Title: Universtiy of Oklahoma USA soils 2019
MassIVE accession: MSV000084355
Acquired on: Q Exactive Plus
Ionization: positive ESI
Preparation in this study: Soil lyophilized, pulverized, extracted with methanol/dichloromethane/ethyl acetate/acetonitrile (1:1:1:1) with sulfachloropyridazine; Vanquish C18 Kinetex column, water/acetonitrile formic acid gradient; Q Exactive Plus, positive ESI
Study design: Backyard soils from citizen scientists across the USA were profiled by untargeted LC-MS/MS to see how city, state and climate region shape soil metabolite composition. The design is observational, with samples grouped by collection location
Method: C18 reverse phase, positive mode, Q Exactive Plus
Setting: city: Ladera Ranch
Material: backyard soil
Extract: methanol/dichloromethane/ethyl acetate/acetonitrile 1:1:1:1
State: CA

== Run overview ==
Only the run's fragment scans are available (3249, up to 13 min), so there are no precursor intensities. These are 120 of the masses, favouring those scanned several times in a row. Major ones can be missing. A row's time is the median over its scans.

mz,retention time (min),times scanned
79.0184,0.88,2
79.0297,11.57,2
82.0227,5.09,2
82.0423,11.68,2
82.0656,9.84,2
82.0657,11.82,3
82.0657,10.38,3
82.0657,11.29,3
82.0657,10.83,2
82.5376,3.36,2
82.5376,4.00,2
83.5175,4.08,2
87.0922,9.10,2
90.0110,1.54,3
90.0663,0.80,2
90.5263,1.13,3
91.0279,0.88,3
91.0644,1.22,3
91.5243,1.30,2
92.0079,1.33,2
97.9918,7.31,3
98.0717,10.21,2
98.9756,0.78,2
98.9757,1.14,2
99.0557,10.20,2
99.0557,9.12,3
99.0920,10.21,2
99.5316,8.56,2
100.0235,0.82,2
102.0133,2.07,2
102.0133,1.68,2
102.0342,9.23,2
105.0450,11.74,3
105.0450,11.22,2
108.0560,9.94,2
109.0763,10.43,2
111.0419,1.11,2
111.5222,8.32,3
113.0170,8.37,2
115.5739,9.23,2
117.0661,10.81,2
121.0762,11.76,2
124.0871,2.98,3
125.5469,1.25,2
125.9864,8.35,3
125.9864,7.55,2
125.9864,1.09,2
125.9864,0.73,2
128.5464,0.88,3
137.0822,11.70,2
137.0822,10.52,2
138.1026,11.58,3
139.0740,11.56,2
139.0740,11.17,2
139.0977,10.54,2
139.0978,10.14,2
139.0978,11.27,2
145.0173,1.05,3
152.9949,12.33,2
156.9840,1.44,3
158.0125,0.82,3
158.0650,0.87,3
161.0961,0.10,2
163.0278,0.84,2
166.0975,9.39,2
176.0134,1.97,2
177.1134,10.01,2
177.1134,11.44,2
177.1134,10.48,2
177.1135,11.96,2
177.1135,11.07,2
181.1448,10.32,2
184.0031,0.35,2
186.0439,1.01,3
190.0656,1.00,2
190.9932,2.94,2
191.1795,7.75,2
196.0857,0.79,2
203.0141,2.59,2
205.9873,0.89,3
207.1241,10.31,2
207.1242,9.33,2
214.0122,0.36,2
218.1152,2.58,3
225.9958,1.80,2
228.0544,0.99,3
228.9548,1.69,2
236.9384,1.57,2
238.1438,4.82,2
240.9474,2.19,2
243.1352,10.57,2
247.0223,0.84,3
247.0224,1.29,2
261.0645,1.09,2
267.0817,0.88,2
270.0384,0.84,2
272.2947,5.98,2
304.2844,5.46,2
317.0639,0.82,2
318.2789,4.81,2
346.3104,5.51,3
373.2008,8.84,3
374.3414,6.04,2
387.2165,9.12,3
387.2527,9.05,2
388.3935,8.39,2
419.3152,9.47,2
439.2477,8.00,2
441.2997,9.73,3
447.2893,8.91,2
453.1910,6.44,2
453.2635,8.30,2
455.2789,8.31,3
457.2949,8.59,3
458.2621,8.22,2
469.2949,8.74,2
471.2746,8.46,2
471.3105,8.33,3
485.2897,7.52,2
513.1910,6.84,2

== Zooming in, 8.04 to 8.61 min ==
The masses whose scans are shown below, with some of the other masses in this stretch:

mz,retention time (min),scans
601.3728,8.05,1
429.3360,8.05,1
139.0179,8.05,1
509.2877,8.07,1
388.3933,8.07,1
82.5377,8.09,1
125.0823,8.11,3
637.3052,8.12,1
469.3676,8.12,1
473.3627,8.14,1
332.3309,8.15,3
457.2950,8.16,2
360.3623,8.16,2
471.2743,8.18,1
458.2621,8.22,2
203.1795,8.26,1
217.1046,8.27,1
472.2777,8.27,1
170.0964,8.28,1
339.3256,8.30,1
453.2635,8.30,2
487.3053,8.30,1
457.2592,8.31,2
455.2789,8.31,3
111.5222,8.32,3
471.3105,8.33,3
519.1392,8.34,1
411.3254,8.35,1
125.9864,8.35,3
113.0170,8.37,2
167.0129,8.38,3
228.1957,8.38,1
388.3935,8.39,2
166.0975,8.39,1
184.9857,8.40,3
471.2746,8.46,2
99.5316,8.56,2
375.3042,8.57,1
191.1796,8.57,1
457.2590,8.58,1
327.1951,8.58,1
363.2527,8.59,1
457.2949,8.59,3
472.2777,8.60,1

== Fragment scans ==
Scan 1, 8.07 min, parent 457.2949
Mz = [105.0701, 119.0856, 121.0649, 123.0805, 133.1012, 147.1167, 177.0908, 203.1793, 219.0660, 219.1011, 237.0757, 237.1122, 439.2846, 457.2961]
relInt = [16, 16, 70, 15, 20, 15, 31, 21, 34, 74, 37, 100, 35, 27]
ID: The ion is C28H41O5+. Estimated probability 0.99.
Peak assignments:
457.2961 precursor
439.2846 C28H39O4+
237.1122 C13H17O4+
237.0757 C12H13O5+
219.1011 C13H15O3+
219.0660 C12H11O4+
203.1793 C15H23+
177.0908 C11H13O2+
147.1167 C11H15+
133.1012 C10H13+
123.0805 C8H11O+
121.0649 C8H9O+
119.0856 C9H11+
105.0701 C8H9+

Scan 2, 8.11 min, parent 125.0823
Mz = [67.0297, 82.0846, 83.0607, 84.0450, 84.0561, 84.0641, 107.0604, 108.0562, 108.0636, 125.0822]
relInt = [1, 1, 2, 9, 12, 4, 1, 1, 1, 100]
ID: By mass alone: 84.0450 C4H6NO+, 83.0607 C4H7N2+, 67.0297 C3H3N2+. Commonly read as 84.0450 (glutamate or glutamine fragment), though other structures fit.

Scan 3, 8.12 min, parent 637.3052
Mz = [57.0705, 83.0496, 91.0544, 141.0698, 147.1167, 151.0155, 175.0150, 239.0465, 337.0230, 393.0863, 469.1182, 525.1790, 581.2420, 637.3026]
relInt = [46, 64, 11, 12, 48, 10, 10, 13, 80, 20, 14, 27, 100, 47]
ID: Tentative composition C33H51O8P2+. Estimated probability 0.66.
Candidates for C33H50O8P2 [M+H]+, with the chance of each:
CC(C)(C)c1ccc(OP2(=O)OCC3(CO2)COP(=O)(Oc2ccc(C(C)(C)C)cc2C(C)(C)C)OC3)c(C(C)(C)C)c1, p=0.49
other, p=0.51
Peak assignments:
637.3026 precursor
581.2420 C29H43O8P2+
525.1790 C25H35O8P2+
469.1182 C21H27O8P2+
393.0863 C15H23O8P2+
337.0230 C11H15O8P2+
239.0465 C11H12O4P+
175.0150 C6H8O4P+
151.0155 C4H8O4P+
147.1167 C11H15+
141.0698 C11H9+
91.0544 C7H7+
83.0496 C5H7O+
57.0705 C4H9+

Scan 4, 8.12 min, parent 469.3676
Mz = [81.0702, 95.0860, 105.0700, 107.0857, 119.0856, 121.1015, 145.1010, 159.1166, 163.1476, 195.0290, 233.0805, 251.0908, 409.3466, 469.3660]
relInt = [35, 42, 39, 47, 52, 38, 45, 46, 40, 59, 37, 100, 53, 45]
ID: C31H49O3+; most likely C31H48O3 as [M+H]+. No structure assigned. Estimated probability 0.79.
Candidates for C31H48O3 [M+H]+, with the chance of each:
methyl betulonate, C=C(C)C1CCC2(C(=O)OC)CCC3(C)C(CCC4C5(C)CCC(=O)C(C)(C)C5CCC43C)C12, p=0.44
Methyl oleanonate, COC(=O)C12CCC(C)(C)CC1C1=CCC3C4(C)CCC(=O)C(C)(C)C4CCC3(C)C1(C)CC2, p=0.09
C=C(C)C1CCC2(COC(C)=O)CCC3(C)C(CCC4C5(C)CCC(=O)C(C)C5CCC43C)C12, p=0.06
other, p=0.41
Peak assignments:
469.3660 precursor
409.3466 C29H45O+
163.1476 C12H19+
159.1166 C12H15+
145.1010 C11H13+
121.1015 C9H13+
119.0856 C9H11+
107.0857 C8H11+
105.0700 C8H9+
95.0860 C7H11+
81.0702 C6H9+

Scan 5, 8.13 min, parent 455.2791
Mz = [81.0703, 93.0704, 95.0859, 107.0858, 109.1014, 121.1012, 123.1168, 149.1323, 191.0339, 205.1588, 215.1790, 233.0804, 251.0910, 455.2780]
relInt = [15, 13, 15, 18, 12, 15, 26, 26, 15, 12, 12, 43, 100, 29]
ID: The ion is C28H39O5+. Estimated probability 1.00.
Candidates for C28H38O5 [M+H]+, with the chance of each:
CC1=CC2C(CCC3(C)Oc4c(c(O)c(C=O)c(O)c4C(=O)CC(C)C)CC3CC1)C2(C)C, p=0.07
Euglobal IVa, CC1=CCCC2(C)Oc3c(C=O)c(O)c(C=O)c(O)c3C(CC(C)C)C2C2C(CC1)C2(C)C, p=0.06
Macrocarpal C, C=C1CCC2C(C3C1CCC3(C)C(CC(C)C)c1c(O)c(C=O)c(O)c(C=O)c1O)C2(C)C, p=0.05
C=C(C)C1C=C2C(C)CCC(Cc3c(O)c(C=O)c(O)c(C(=O)CC(C)C)c3O)C2(C)CC1, p=0.04
other, p=0.78
Peak assignments:
455.2780 precursor
251.0910 C13H15O5+
233.0804 C13H13O4+
215.1790 C16H23+
205.1588 C14H21O+
191.0339 C10H7O4+
149.1323 C11H17+
123.1168 C9H15+
121.1012 C9H13+
109.1014 C8H13+
107.0858 C8H11+
95.0859 C7H11+
93.0704 C7H9+
81.0703 C6H9+

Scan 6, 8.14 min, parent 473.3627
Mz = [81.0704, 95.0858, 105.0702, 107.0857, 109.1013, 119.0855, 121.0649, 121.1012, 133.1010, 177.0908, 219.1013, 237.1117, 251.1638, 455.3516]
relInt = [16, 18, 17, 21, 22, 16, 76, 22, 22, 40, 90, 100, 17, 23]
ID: The ion is C30H49O4+. Estimated probability 1.00.
Peak assignments:
455.3516 C30H47O3+
251.1638 C15H23O3+
237.1117 C13H17O4+
219.1013 C13H15O3+
177.0908 C11H13O2+
133.1010 C10H13+
121.1012 C9H13+
121.0649 C8H9O+
119.0855 C9H11+
109.1013 C8H13+
107.0857 C8H11+
105.0702 C8H9+
95.0858 C7H11+
81.0704 C6H9+

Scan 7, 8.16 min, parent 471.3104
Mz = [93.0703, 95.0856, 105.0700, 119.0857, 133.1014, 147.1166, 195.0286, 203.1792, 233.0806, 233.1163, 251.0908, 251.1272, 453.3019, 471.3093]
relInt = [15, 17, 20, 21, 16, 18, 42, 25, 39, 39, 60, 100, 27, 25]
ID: The ion is C29H43O5+. Estimated probability 0.99.
Peak assignments:
471.3093 precursor
453.3019 C29H41O4+
251.1272 C14H19O4+
251.0908 C13H15O5+
233.0806 C13H13O4+
203.1792 C15H23+
195.0286 C9H7O5+
147.1166 C11H15+
133.1014 C10H13+
119.0857 C9H11+
105.0700 C8H9+
95.0856 C7H11+
93.0703 C7H9+

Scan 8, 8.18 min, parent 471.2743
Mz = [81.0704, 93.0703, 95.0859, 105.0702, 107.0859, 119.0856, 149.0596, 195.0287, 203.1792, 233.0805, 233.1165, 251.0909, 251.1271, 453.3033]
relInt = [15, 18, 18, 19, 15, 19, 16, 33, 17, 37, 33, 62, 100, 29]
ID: C28H39O6+; most likely C28H38O6 as [M+H]+. No structure assigned. Estimated probability 0.77.
Peak assignments:
251.1271 C14H19O4+
251.0909 C13H15O5+
233.1165 C14H17O3+
233.0805 C13H13O4+
203.1792 C15H23+
195.0287 C9H7O5+
149.0596 C9H9O2+
119.0856 C9H11+
107.0859 C8H11+
105.0702 C8H9+
95.0859 C7H11+
93.0703 C7H9+
81.0704 C6H9+

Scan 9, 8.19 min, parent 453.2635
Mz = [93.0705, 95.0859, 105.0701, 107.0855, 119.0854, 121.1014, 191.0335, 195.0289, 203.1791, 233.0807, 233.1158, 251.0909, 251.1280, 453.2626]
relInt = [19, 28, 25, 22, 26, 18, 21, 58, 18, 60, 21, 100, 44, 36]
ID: The ion is C28H37O5+. Estimated probability 0.96.
Peak assignments:
453.2626 precursor
251.1280 C14H19O4+
251.0909 C13H15O5+
233.0807 C13H13O4+
203.1791 C15H23+
195.0289 C9H7O5+
191.0335 C10H7O4+
121.1014 C9H13+
119.0854 C9H11+
107.0855 C8H11+
105.0701 C8H9+
95.0859 C7H11+
93.0705 C7H9+

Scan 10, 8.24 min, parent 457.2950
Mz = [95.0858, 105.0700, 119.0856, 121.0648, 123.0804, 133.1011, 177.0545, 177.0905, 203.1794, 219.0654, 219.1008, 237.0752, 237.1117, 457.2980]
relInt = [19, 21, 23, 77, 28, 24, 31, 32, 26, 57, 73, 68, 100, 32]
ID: The ion is C28H41O5+. Estimated probability 0.99.
Peak assignments:
457.2980 precursor
237.1117 C13H17O4+
237.0752 C12H13O5+
219.0654 C12H11O4+
203.1794 C15H23+
177.0905 C11H13O2+
177.0545 C10H9O3+
133.1011 C10H13+
123.0804 C8H11O+
121.0648 C8H9O+
119.0856 C9H11+
105.0700 C8H9+
95.0858 C7H11+

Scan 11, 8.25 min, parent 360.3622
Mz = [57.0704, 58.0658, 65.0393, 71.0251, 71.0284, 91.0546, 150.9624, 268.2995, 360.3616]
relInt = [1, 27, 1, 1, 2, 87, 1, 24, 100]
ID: [M]+ of C25H46N: Cetalkonium, CCCCCCCCCCCCCCCC[N+](C)(C)Cc1ccccc1, or an isomer much like it. Estimated probability 0.97. Likely class: Benzene and substituted derivatives.
Peak assignments:
360.3616 precursor
268.2995 C18H38N+
91.0546 C7H7+
58.0658 C3H8N+

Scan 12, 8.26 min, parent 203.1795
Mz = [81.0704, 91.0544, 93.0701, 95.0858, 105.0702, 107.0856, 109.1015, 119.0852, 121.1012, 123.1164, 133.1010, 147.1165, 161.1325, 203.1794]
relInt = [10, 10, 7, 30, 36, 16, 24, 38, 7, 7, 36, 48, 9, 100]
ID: The ion is C15H23+. Estimated probability 1.00.
Peak assignments:
203.1794 precursor
161.1325 C12H17+
147.1165 C11H15+
133.1010 C10H13+
123.1164 C9H15+
121.1012 C9H13+
119.0852 C9H11+
109.1015 C8H13+
107.0856 C8H11+
105.0702 C8H9+
95.0858 C7H11+
93.0701 C7H9+
91.0544 C7H7+
81.0704 C6H9+

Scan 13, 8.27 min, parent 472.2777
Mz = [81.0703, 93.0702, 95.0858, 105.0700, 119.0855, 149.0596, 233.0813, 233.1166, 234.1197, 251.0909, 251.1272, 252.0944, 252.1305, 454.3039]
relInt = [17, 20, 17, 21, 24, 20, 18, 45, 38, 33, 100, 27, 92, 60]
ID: The ion is C28H39O6+. The selected precursor is its M+1 isotope peak. Estimated probability 0.98.

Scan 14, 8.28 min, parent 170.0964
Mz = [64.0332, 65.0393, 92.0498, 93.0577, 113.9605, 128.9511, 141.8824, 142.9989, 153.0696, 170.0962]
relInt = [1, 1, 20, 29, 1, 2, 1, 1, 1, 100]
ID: The ion is C12H12N+. Estimated probability 1.00. Likely class: Benzene and substituted derivatives.
Peak assignments:
170.0962 precursor
153.0696 C12H9+
93.0577 C6H7N+•
92.0498 C6H6N+

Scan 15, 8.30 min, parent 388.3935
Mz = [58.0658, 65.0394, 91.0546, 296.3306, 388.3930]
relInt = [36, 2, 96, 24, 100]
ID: [M]+ of C27H50N: N-Benzyldimethylstearyl ammonium, CCCCCCCCCCCCCCCCCC[N+](C)(C)Cc1ccccc1, or an isomer much like it. Estimated probability 0.97.
Peak assignments:
388.3930 precursor
296.3306 C20H42N+
91.0546 C7H7+
58.0658 C3H8N+

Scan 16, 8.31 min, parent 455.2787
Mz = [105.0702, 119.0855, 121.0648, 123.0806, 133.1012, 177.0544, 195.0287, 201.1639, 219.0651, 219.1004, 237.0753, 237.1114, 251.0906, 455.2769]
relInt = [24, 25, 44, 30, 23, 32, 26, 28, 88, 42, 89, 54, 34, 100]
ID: By mass alone: 133.1012 C10H13+, 123.0806 C8H11O+, 119.0855 C9H11+, 105.0702 C8H9+.

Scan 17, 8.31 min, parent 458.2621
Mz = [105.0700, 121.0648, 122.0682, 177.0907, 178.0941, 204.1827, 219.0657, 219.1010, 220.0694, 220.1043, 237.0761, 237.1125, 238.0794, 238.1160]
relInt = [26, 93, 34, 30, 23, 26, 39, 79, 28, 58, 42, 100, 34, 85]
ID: By mass alone: 121.0648 C8H9O+, 105.0700 C8H9+.

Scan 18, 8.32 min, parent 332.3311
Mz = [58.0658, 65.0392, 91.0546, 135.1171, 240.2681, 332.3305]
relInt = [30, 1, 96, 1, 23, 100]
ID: [M]+ of C23H42N; probably Benzyl-dimethyl-tetradecylammonium, CCCCCCCCCCCCCC[N+](C)(C)Cc1ccccc1 or a near isomer. Estimated probability 0.80. Likely class: Benzene and substituted derivatives.
Peak assignments:
332.3305 precursor
240.2681 C16H34N+
91.0546 C7H7+
58.0658 C3H8N+

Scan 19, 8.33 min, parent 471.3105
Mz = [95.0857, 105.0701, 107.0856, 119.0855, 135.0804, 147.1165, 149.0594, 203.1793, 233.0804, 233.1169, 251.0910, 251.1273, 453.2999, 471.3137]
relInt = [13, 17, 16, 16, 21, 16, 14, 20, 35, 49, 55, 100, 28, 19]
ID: The ion is C29H43O5+. Estimated probability 0.99.
Peak assignments:
471.3137 precursor
453.2999 C29H41O4+
251.1273 C14H19O4+
251.0910 C13H15O5+
233.1169 C14H17O3+
233.0804 C13H13O4+
203.1793 C15H23+
149.0594 C9H9O2+
147.1165 C11H15+
135.0804 C9H11O+
119.0855 C9H11+
107.0856 C8H11+
105.0701 C8H9+
95.0857 C7H11+

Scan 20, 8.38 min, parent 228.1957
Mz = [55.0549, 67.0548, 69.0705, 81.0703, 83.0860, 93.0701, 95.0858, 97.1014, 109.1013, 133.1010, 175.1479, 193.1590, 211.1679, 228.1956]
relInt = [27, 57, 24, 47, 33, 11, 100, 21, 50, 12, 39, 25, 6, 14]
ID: The ion is C13H26NO2+. Estimated probability 1.00.
Peak assignments:
228.1956 precursor
193.1590 C13H21O+
175.1479 C13H19+
133.1010 C10H13+
109.1013 C8H13+
97.1014 C7H13+
95.0858 C7H11+
93.0701 C7H9+
83.0860 C6H11+
81.0703 C6H9+
69.0705 C5H9+
67.0548 C5H7+
55.0549 C4H7+

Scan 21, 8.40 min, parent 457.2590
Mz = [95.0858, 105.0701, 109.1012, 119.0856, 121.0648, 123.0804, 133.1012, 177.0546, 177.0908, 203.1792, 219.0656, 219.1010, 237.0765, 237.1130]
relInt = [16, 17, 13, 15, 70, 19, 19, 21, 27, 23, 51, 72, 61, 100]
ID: Candidate ion formulas, none certain: C27H37O6+ 0.83. If C27H37O6+: fragments: 237.1130 C13H17O4+, 237.0765 C12H13O5+, 219.1010 C13H15O3+, 219.0656 C12H11O4+, 203.1792 C15H23+, 177.0908 C11H13O2+, 177.0546 C10H9O3+, 133.1012 C10H13+, 123.0804 C8H11O+, 121.0648 C8H9O+, 119.0856 C9H11+, 109.1012 C8H13+, 105.0701 C8H9+, 95.0858 C7H11+.

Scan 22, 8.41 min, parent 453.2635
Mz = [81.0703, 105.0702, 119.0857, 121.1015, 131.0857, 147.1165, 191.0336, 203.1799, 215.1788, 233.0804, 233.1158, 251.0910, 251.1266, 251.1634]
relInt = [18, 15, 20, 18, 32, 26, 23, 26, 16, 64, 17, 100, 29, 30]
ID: Tentative composition C28H37O5+. Estimated probability 0.81. Likely class: Prenol lipids.
Peak assignments:
251.0910 C13H15O5+
233.0804 C13H13O4+
203.1799 C15H23+
191.0336 C10H7O4+
147.1165 C11H15+
131.0857 C10H11+
121.1015 C9H13+
119.0857 C9H11+
105.0702 C8H9+
81.0703 C6H9+

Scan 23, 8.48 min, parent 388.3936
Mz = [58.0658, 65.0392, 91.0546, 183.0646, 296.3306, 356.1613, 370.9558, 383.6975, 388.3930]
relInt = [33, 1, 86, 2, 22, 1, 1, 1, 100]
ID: The ion is C27H50N+. Estimated probability 1.00. Likely class: Benzene and substituted derivatives.
Peak assignments:
388.3930 precursor
296.3306 C20H42N+
91.0546 C7H7+
58.0658 C3H8N+

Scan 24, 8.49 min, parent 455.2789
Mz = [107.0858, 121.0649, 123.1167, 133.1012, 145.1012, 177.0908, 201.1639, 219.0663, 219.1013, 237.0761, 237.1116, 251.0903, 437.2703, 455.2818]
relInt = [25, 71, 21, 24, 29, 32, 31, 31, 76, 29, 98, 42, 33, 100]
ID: Tentative composition C28H39O5+. Estimated probability 0.84.
Peak assignments:
455.2818 precursor
437.2703 C28H37O4+
237.1116 C13H17O4+
237.0761 C12H13O5+
219.1013 C13H15O3+
219.0663 C12H11O4+
201.1639 C15H21+
177.0908 C11H13O2+
145.1012 C11H13+
133.1012 C10H13+
123.1167 C9H15+
121.0649 C8H9O+
107.0858 C8H11+

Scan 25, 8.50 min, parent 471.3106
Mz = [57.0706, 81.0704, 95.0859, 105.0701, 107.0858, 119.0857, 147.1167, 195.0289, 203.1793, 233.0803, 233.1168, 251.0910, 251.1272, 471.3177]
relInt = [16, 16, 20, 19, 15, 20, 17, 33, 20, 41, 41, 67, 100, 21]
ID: The ion is C29H43O5+. Estimated probability 0.99.
Peak assignments:
251.1272 C14H19O4+
251.0910 C13H15O5+
233.1168 C14H17O3+
233.0803 C13H13O4+
203.1793 C15H23+
195.0289 C9H7O5+
147.1167 C11H15+
119.0857 C9H11+
107.0858 C8H11+
105.0701 C8H9+
95.0859 C7H11+
81.0704 C6H9+
57.0706 C4H9+

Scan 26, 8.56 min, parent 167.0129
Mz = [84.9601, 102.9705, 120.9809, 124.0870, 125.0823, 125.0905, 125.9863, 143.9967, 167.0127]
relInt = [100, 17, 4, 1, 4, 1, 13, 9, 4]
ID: Likely inorganic or metal-containing ion. Estimated probability 0.80.

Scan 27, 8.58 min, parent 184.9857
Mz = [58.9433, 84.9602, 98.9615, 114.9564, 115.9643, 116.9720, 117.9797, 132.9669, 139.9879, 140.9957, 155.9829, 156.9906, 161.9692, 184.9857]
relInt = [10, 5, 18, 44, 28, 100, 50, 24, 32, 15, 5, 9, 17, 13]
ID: Likely inorganic or metal-containing ion. Estimated probability 0.80.

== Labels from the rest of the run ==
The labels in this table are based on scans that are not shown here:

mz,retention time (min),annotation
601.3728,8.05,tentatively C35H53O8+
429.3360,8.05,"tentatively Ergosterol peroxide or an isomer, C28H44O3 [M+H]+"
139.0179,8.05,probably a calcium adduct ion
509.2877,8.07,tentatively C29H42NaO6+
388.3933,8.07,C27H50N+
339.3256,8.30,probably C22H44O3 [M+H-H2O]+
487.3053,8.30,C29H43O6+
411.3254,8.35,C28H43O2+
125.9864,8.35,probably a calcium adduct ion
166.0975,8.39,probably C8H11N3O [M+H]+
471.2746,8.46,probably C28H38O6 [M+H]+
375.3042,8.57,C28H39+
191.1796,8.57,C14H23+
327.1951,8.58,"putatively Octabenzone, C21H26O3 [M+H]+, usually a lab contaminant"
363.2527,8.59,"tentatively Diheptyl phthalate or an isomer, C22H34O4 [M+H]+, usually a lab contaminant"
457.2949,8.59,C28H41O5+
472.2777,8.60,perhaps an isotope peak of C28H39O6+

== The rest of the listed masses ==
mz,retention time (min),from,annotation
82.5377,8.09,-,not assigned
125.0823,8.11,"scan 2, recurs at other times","not assigned (perhaps background, or a peak's tail)"
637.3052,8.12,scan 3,tentatively C33H51O8P2+
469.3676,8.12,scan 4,probably C31H48O3 [M+H]+
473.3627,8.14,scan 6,C30H49O4+
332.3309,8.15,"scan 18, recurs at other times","likely Benzyl-dimethyl-tetradecylammonium or an isomer, C23H42N [M]+, usually a lab contaminant (perhaps background, or a peak's tail)"
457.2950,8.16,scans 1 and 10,C28H41O5+
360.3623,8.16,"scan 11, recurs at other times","Cetalkonium or an isomer, C25H46N [M]+, usually a lab contaminant (perhaps background, or a peak's tail)"
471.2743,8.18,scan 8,probably C28H38O6 [M+H]+
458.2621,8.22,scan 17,not assigned
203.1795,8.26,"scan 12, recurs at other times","C15H23+ (perhaps background, or a peak's tail)"
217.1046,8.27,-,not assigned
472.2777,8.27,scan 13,perhaps an isotope peak of C28H39O6+
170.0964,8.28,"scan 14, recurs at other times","C12H12N+ (perhaps background, or a peak's tail)"
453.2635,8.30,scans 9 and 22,C28H37O5+
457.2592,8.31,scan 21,not assigned
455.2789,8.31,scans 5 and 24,C28H39O5+
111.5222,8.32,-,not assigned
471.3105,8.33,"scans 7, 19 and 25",C29H43O5+
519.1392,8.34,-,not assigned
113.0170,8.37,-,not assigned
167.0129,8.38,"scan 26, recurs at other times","probably an inorganic or metal-containing ion (perhaps background, or a peak's tail)"
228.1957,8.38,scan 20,C13H26NO2+
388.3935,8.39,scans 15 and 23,"N-Benzyldimethylstearyl ammonium or an isomer, C27H50N [M]+, usually a lab contaminant"
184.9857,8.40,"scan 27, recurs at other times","probably an inorganic or metal-containing ion (perhaps background, or a peak's tail)"
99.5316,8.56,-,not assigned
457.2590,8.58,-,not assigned